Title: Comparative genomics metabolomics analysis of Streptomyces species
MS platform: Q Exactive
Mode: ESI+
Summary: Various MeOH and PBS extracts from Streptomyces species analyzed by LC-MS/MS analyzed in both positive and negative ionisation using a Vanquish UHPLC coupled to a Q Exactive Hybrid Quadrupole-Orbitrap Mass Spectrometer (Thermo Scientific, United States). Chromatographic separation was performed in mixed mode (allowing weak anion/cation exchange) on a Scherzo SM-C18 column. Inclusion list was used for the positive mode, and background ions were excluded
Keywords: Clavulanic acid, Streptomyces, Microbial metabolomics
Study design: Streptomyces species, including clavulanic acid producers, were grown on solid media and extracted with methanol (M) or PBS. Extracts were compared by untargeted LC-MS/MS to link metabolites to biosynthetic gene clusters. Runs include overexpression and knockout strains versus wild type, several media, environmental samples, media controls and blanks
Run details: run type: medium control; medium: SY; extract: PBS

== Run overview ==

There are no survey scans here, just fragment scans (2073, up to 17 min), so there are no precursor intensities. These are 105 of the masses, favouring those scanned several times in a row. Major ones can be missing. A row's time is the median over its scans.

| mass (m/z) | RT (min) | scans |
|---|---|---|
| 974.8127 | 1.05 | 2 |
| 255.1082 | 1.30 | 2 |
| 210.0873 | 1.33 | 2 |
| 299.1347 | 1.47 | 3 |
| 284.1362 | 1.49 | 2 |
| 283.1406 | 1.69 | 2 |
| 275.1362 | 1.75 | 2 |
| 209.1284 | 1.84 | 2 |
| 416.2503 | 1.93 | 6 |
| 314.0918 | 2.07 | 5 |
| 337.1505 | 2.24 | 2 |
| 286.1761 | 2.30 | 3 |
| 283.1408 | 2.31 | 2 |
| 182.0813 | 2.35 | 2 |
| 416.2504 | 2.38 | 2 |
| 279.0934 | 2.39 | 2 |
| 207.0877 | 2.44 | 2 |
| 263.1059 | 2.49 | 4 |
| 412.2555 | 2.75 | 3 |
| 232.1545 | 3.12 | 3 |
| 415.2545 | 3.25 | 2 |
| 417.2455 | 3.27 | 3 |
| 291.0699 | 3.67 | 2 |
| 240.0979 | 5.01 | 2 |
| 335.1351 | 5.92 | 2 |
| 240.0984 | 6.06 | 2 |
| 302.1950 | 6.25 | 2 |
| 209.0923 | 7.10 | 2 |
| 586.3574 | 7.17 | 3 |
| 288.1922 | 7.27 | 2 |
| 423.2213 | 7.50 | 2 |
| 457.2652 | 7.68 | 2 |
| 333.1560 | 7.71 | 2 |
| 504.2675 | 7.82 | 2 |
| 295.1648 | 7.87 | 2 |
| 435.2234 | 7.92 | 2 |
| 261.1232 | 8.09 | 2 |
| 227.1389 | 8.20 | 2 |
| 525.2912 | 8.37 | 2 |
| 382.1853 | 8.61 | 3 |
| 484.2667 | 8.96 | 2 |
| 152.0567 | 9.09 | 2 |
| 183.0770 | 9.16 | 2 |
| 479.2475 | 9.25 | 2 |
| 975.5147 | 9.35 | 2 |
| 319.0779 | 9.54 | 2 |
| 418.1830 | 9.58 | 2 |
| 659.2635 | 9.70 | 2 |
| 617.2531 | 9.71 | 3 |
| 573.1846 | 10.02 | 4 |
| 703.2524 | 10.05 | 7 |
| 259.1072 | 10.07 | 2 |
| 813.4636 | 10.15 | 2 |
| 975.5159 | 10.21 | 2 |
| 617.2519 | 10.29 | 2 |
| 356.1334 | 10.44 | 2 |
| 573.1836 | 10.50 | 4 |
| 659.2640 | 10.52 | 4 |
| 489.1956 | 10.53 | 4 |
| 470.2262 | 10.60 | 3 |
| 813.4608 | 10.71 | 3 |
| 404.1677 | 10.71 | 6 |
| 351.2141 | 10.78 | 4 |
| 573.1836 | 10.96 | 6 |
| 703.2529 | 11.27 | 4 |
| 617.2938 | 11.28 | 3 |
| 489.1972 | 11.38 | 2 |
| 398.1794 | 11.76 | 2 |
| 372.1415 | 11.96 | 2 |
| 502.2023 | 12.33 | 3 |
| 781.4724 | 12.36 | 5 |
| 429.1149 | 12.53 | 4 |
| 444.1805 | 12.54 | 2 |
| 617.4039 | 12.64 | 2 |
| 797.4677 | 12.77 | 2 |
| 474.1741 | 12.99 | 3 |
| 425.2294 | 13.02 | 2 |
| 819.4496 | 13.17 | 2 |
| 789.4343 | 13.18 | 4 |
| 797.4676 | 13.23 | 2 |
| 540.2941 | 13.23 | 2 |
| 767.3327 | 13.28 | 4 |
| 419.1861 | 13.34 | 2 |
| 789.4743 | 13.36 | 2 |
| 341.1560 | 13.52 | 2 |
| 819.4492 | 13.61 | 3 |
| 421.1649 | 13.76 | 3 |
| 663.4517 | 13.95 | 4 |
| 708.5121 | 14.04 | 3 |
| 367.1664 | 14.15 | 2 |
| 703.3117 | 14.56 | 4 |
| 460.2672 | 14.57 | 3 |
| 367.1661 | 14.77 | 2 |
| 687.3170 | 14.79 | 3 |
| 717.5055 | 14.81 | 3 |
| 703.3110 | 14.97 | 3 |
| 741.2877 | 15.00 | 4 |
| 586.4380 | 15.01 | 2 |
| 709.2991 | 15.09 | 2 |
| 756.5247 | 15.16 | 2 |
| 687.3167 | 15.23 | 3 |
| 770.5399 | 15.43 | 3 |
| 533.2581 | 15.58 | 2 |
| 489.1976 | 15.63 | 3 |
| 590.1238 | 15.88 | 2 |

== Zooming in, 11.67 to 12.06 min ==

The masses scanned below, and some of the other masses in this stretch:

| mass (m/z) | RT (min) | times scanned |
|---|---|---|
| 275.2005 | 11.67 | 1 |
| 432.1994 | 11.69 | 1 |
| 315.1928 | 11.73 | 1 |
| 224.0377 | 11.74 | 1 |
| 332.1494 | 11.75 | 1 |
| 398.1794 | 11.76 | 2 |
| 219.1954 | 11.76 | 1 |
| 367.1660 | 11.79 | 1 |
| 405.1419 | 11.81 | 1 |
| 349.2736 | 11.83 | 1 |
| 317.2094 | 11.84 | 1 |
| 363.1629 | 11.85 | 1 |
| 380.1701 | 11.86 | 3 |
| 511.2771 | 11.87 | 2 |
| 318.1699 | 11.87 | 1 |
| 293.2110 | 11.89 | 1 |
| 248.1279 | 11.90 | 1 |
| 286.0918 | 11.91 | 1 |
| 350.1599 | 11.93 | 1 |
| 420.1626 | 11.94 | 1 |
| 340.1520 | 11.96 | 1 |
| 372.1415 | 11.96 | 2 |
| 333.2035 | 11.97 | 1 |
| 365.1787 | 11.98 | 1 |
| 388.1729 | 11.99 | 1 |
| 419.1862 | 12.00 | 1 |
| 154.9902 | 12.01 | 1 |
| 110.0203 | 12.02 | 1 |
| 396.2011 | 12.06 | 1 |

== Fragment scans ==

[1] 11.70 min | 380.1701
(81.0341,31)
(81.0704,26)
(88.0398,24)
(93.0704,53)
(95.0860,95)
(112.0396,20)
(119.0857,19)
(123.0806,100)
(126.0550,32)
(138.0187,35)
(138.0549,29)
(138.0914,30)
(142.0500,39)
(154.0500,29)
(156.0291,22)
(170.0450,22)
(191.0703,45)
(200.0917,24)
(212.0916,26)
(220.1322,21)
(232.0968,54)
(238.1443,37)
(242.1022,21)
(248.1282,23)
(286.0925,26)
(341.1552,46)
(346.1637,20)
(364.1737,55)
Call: Likely formula C19H25NO7 ([M+H]+, ion C19H26NO7+). (p = 0.81).
Assigned peaks: 81.0341 C5H5O+; 81.0704 C6H9+; 88.0398 C3H6NO2+; 93.0704 C7H9+; 95.0860 C7H11+; 112.0396 C5H6NO2+; 119.0857 C9H11+; 123.0806 C8H11O+; 126.0550 C6H8NO2+; 138.0187 C6H4NO3+; 138.0549 C7H8NO2+; 138.0914 C8H12NO+; 142.0500 C6H8NO3+; 154.0500 C7H8NO3+; 156.0291 C6H6NO4+; 170.0450 C7H8NO4+; 191.0703 C11H11O3+; 200.0917 C9H14NO4+; 212.0916 C10H14NO4+; 232.0968 C13H14NO3+; 238.1443 C13H20NO3+; 242.1022 C11H16NO5+; 248.1282 C14H18NO3+; 286.0925 C12H16NO7+

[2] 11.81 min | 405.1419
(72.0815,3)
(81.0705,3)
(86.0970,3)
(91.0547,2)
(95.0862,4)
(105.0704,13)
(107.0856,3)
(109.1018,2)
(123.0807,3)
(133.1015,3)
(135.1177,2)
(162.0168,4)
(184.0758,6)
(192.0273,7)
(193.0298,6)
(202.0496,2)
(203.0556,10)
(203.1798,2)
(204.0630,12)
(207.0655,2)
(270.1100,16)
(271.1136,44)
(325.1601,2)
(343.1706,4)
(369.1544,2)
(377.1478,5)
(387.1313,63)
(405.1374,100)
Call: Neutral losses: H2O to 387.1313. Tentative formulas, best first: C21H20F3N2O3+ 0.86; C16H26N2O8P+ 0.11. If right, neutral C21H19F3N2O3, [M+H]+. If C21H20F3N2O3+: fragment formulas: 387.1313 C21H18F3N2O2+, 377.1478 C20H20F3N2O2+, 193.0298 C10H6FO3+, 192.0273 C7H5F3NO2+, 184.0758 C12H10NO+, 162.0168 C6H3F3NO+, 133.1015 C10H13+, 123.0807 C8H11O+, 107.0856 C8H11+, 95.0862 C7H11+, 86.0970 C5H12N+, 81.0705 C6H9+, 72.0815 C4H10N+. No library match.

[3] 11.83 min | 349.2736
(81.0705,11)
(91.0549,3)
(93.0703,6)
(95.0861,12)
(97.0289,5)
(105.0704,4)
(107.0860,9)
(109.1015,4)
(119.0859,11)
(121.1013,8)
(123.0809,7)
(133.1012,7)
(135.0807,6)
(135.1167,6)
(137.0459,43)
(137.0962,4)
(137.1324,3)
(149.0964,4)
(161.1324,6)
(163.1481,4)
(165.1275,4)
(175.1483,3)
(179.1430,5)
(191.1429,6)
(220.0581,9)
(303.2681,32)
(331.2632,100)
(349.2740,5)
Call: Composition C22H37O3+; not identified further. (p = 1.00).
Ranked candidates for C22H36O3 [M+H]+: 0.06 CC=Cc1oc(CCCCCCCCCCCCC(=O)O)c(C)c1C (in silico); 0.06 CCCC=Cc1oc(CCCCCCCCCCC(=O)O)c(C)c1C; 0.88 something else
Assigned peaks: 81.0705 C6H9+; 93.0703 C7H9+; 95.0861 C7H11+; 97.0289 C5H5O2+; 107.0860 C8H11+; 109.1015 C8H13+; 119.0859 C9H11+; 121.1013 C9H13+; 123.0809 C8H11O+; 133.1012 C10H13+; 135.0807 C9H11O+; 135.1167 C10H15+; 137.0962 C9H13O+; 149.0964 C10H13O+; 161.1324 C12H17+; 179.1430 C12H19O+; 191.1429 C13H19O+; 303.2681 C21H35O+; 331.2632 C22H35O2+; 349.2740 C22H37O3+ precursor

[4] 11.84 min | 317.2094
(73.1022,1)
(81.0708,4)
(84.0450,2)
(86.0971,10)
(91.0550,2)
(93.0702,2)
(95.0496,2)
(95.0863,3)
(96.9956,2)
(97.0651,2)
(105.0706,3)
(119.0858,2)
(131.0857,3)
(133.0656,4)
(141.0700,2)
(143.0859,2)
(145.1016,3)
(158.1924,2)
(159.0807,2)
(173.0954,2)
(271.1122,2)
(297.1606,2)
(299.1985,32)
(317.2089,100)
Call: Neutral losses: H2O to 299.1985. Fragments with one fitting formula: 141.0700 C11H9+, 131.0857 C10H11+, 119.0858 C9H11+, 105.0706 C8H9+, 97.0651 C6H9O+, 95.0863 C7H11+, 95.0496 C6H7O+, 93.0702 C7H9+, 91.0550 C7H7+, 86.0971 C5H12N+, 84.0450 C4H6NO+. No confident formula. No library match.

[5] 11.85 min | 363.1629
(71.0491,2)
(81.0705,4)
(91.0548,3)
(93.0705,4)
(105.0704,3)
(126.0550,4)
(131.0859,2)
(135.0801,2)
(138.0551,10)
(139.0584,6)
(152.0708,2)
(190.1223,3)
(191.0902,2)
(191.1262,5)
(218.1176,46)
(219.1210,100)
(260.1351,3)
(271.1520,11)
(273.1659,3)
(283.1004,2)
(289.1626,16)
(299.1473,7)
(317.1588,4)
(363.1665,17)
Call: Neutral losses: C2H2O3 to 289.1626. Fragments with one fitting formula: 138.0551 C7H8NO2+. No confident formula. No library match.

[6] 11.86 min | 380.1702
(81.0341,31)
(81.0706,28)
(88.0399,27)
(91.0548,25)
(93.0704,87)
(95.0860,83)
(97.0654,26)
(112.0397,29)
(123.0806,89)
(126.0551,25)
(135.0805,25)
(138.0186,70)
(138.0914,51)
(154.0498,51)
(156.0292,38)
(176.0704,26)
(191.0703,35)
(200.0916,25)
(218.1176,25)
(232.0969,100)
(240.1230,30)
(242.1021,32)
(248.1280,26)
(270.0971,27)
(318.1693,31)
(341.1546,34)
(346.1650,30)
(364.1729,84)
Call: Likely formula C19H25NO7 ([M+H]+, ion C19H26NO7+). (p = 0.85).
Assigned peaks: 81.0341 C5H5O+; 81.0706 C6H9+; 88.0399 C3H6NO2+; 91.0548 C7H7+; 93.0704 C7H9+; 95.0860 C7H11+; 97.0654 C6H9O+; 112.0397 C5H6NO2+; 123.0806 C8H11O+; 126.0551 C6H8NO2+; 135.0805 C9H11O+; 138.0186 C6H4NO3+; 138.0914 C8H12NO+; 154.0498 C7H8NO3+; 156.0292 C6H6NO4+; 176.0704 C10H10NO2+; 191.0703 C11H11O3+; 200.0916 C9H14NO4+; 218.1176 C13H16NO2+; 232.0969 C13H14NO3+; 240.1230 C12H18NO4+; 242.1021 C11H16NO5+; 248.1280 C14H18NO3+; 270.0971 C12H16NO6+

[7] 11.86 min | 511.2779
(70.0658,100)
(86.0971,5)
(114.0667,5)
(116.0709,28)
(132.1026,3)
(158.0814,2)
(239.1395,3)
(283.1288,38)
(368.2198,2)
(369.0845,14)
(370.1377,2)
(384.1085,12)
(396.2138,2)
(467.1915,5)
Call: Likely formula C29H38N2O6 ([M+H]+, ion C29H39N2O6+). This scan alone may not settle the call. (p = 0.74).
Assigned peaks: 70.0658 C4H8N+; 86.0971 C5H12N+; 116.0709 C5H10NO2+; 283.1288 C13H19N2O5+

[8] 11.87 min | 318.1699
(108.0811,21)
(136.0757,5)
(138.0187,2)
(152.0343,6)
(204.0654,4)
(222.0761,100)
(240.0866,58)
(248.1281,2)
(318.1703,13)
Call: Composition C18H24NO4+; not identified further. (p = 0.99).
Assigned peaks: 108.0811 C7H10N+; 136.0757 C8H10NO+; 152.0343 C7H6NO3+; 222.0761 C11H12NO4+; 318.1703 C18H24NO4+ precursor

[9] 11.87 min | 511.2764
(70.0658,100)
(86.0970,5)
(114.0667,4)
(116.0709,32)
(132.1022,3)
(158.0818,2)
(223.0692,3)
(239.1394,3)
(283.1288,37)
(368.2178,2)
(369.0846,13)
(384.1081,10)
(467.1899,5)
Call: Likely formula C24H38N4O8 ([M+H]+, ion C24H39N4O8+). This scan alone may not settle the call. (p = 0.84).
Assigned peaks: 70.0658 C4H8N+; 86.0970 C5H12N+; 114.0667 C4H8N3O+; 116.0709 C5H10NO2+; 283.1288 C13H19N2O5+

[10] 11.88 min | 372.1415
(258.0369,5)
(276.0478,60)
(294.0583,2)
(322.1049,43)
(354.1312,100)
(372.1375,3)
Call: Tentative composition C18H23NNaO6+. Another ion of the same compound would help confirm this. (p = 0.82).
Assigned peaks: 258.0369 C11H9NNaO5+; 276.0478 C11H11NNaO6+; 354.1312 C18H21NNaO5+

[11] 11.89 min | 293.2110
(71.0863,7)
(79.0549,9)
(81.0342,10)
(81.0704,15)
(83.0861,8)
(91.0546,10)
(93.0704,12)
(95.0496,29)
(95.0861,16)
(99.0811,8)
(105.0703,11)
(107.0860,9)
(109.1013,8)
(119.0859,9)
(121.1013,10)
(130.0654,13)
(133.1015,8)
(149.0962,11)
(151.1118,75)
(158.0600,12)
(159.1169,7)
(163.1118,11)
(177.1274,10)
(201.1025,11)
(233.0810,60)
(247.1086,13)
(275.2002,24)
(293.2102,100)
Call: Composition C18H29O3+; not identified further. (p = 1.00).
Assigned peaks: 71.0863 C5H11+; 79.0549 C6H7+; 81.0342 C5H5O+; 81.0704 C6H9+; 83.0861 C6H11+; 91.0546 C7H7+; 93.0704 C7H9+; 95.0496 C6H7O+; 95.0861 C7H11+; 99.0811 C6H11O+; 105.0703 C8H9+; 107.0860 C8H11+; 109.1013 C8H13+; 119.0859 C9H11+; 121.1013 C9H13+; 133.1015 C10H13+; 149.0962 C10H13O+; 151.1118 C10H15O+; 159.1169 C12H15+; 163.1118 C11H15O+; 177.1274 C12H17O+; 275.2002 C18H27O2+; 293.2102 C18H29O3+ precursor

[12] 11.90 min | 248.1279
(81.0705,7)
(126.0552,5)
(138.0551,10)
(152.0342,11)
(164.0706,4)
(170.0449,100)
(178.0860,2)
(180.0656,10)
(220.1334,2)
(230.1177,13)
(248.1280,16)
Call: Composition C14H18NO3+; not identified further. Much of the strong signal is not assigned to this ion.

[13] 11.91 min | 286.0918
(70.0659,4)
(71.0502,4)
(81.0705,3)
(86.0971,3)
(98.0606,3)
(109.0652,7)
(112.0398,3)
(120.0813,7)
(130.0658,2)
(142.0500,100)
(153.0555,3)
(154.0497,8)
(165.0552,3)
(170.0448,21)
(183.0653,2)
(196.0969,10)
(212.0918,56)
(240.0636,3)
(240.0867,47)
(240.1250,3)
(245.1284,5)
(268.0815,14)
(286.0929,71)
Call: Composition C12H16NO7+; not identified further. (p = 0.98).
Assigned peaks: 109.0652 C7H9O+; 120.0813 C8H10N+; 142.0500 C6H8NO3+; 154.0497 C7H8NO3+; 170.0448 C7H8NO4+; 196.0969 C10H14NO3+; 212.0918 C10H14NO4+; 240.0867 C11H14NO5+; 268.0815 C12H14NO6+; 286.0929 C12H16NO7+ precursor

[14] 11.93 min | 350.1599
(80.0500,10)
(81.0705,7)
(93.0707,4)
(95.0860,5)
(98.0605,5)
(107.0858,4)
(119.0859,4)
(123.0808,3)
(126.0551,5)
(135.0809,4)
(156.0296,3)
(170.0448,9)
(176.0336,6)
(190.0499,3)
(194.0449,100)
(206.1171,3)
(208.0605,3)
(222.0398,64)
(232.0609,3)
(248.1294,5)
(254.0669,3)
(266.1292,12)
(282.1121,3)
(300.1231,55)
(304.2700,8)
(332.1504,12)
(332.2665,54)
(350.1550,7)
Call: Tentative composition C18H24NO6+. (p = 0.84).
Assigned peaks: 80.0500 C5H6N+; 81.0705 C6H9+; 95.0860 C7H11+; 98.0605 C5H8NO+; 126.0551 C6H8NO2+; 170.0448 C7H8NO4+; 176.0336 C9H6NO3+; 194.0449 C9H8NO4+; 222.0398 C10H8NO5+; 248.1294 C14H18NO3+; 300.1231 C17H18NO4+; 332.1504 C18H22NO5+

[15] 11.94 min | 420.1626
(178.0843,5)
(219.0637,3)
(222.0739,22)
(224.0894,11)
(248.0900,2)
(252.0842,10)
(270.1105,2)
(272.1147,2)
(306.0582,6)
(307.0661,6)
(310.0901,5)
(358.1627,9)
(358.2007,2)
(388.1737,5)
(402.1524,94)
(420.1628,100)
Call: Likely formula C19H27NO8 ([M+Na]+, ion C19H27NNaO8+). (p = 0.95).
Assigned peaks: 178.0843 C8H13NNaO2+; 222.0739 C9H13NNaO4+; 224.0894 C9H15NNaO4+; 252.0842 C10H15NNaO5+; 306.0582 C12H13NNaO7+; 310.0901 C12H17NNaO7+; 358.1627 C18H25NNaO5+; 402.1524 C19H25NNaO7+; 420.1628 C19H27NNaO8+ precursor

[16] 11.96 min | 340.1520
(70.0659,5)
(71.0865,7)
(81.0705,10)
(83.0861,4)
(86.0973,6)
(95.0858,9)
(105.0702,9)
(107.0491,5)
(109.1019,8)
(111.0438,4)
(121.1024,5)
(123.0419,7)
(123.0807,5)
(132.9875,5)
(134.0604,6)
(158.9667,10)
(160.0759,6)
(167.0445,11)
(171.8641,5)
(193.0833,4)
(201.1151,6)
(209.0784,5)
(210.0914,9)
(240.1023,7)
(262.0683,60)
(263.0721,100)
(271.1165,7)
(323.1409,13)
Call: Composition C18H23NNaO4+; not identified further. Another ion of the same compound would help confirm this. Much of the strong signal is not assigned to this ion.

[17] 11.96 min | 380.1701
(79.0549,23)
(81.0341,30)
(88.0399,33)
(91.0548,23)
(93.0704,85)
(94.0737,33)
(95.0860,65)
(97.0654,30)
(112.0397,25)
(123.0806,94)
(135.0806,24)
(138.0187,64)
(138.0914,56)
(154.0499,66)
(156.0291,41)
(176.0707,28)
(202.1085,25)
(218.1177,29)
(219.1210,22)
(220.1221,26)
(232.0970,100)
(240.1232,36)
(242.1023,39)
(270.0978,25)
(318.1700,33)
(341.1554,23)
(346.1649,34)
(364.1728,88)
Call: Likely formula C19H25NO7 ([M+H]+, ion C19H26NO7+). (p = 0.87).
Assigned peaks: 79.0549 C6H7+; 81.0341 C5H5O+; 88.0399 C3H6NO2+; 91.0548 C7H7+; 93.0704 C7H9+; 95.0860 C7H11+; 97.0654 C6H9O+; 112.0397 C5H6NO2+; 123.0806 C8H11O+; 135.0806 C9H11O+; 138.0187 C6H4NO3+; 138.0914 C8H12NO+; 154.0499 C7H8NO3+; 156.0291 C6H6NO4+; 176.0707 C10H10NO2+; 202.1085 C9H16NO4+; 218.1177 C13H16NO2+; 232.0970 C13H14NO3+; 240.1232 C12H18NO4+; 242.1023 C11H16NO5+; 270.0978 C12H16NO6+; 318.1700 C18H24NO4+

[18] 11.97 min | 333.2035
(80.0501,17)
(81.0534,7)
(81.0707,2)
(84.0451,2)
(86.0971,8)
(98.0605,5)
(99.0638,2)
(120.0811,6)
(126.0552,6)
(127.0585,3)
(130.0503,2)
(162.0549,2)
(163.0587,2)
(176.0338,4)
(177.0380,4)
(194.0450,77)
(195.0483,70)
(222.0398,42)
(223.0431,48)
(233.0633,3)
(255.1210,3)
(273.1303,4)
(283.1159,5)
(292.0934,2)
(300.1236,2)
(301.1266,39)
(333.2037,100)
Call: Fragments with one fitting formula: 126.0552 C6H8NO2+, 120.0811 C8H10N+, 98.0605 C5H8NO+, 86.0971 C5H12N+, 80.0501 C5H6N+. No confident formula. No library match.

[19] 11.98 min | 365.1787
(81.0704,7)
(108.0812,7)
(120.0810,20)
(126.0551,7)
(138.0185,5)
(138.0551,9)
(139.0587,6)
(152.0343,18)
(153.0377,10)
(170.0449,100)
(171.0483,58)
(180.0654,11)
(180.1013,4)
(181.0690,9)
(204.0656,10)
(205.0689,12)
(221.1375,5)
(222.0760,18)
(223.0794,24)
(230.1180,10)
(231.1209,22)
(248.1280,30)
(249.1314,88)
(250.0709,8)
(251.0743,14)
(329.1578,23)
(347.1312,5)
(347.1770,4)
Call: Neutral losses: 2 H2O to 329.1578. Fragments with one fitting formula: 138.0551 C7H8NO2+, 126.0551 C6H8NO2+, 120.0810 C8H10N+, 108.0812 C7H10N+, 81.0704 C6H9+. No confident formula. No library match.

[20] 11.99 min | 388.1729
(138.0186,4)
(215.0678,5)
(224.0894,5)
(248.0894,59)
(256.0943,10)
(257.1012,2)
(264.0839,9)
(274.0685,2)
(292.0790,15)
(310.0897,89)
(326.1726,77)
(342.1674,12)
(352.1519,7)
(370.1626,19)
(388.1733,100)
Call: Likely formula C19H27NO6 ([M+Na]+, ion C19H27NNaO6+). (p = 0.97).
Ranked candidates for C19H27NO6 [M+Na]+: 0.44 Harzianic acid, CCCC=CC=CC(O)=C1C(=O)C(CC(O)(C(=O)O)C(C)C)N(C)C1=O; 0.03 CCCC=CC=CC(O)=C1C(=O)NC(CC(O)(C(=O)O)C(C)CC)C1=O (in silico); 0.53 something else
Assigned peaks: 138.0186 C6H4NO3+; 215.0678 C11H12NaO3+; 224.0894 C9H15NNaO4+; 248.0894 C11H15NNaO4+; 256.0943 C13H15NNaO3+; 264.0839 C11H15NNaO5+; 292.0790 C12H15NNaO6+; 326.1726 C18H25NNaO3+; 342.1674 C18H25NNaO4+; 370.1626 C19H25NNaO5+; 388.1733 C19H27NNaO6+ precursor

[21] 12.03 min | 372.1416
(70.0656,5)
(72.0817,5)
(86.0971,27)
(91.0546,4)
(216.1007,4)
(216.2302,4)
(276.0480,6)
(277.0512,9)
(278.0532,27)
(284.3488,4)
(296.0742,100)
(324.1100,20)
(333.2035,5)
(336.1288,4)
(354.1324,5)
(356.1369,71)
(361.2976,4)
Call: Fragments with one fitting formula: 86.0971 C5H12N+, 70.0656 C4H8N+. No confident formula. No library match.

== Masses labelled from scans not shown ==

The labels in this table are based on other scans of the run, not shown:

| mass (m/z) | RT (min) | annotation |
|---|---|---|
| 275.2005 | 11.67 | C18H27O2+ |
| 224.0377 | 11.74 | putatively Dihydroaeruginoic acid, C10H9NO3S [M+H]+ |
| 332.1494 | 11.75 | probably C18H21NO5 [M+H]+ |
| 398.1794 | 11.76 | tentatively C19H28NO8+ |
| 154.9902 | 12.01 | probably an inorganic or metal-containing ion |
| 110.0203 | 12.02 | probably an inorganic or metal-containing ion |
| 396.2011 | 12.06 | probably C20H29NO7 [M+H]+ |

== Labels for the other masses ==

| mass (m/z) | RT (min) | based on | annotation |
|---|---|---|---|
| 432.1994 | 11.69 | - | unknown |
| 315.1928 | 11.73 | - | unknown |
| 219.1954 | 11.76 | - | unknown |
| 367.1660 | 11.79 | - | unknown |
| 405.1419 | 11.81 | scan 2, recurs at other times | unknown (perhaps background, or a peak's tail) |
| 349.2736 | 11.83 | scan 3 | C22H37O3+ |
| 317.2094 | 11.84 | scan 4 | unknown |
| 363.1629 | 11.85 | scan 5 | unknown |
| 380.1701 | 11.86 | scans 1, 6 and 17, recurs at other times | probably C19H25NO7 [M+H]+ (perhaps background, or a peak's tail) |
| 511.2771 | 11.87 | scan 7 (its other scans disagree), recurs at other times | probably C29H38N2O6 [M+H]+ (perhaps background, or a peak's tail) |
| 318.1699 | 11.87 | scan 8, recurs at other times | C18H24NO4+ (perhaps background, or a peak's tail) |
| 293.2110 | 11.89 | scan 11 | C18H29O3+ |
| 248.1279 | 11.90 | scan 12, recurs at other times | probably C14H18NO3+ (the spectrum may be mixed) (perhaps background, or a peak's tail) |
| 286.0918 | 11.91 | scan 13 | C12H16NO7+ |
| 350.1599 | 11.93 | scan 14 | tentatively C18H24NO6+ |
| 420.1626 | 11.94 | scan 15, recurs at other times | probably C19H27NO8 [M+Na]+ (perhaps background, or a peak's tail) |
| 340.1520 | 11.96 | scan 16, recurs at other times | probably C18H23NNaO4+ (the spectrum may be mixed) (perhaps background, or a peak's tail) |
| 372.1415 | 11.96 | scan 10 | tentatively C18H23NNaO6+ |
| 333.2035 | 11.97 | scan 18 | unknown |
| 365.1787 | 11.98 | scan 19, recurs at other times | unknown (perhaps background, or a peak's tail) |
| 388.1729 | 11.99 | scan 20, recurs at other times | probably C19H27NO6 [M+Na]+ (perhaps background, or a peak's tail) |
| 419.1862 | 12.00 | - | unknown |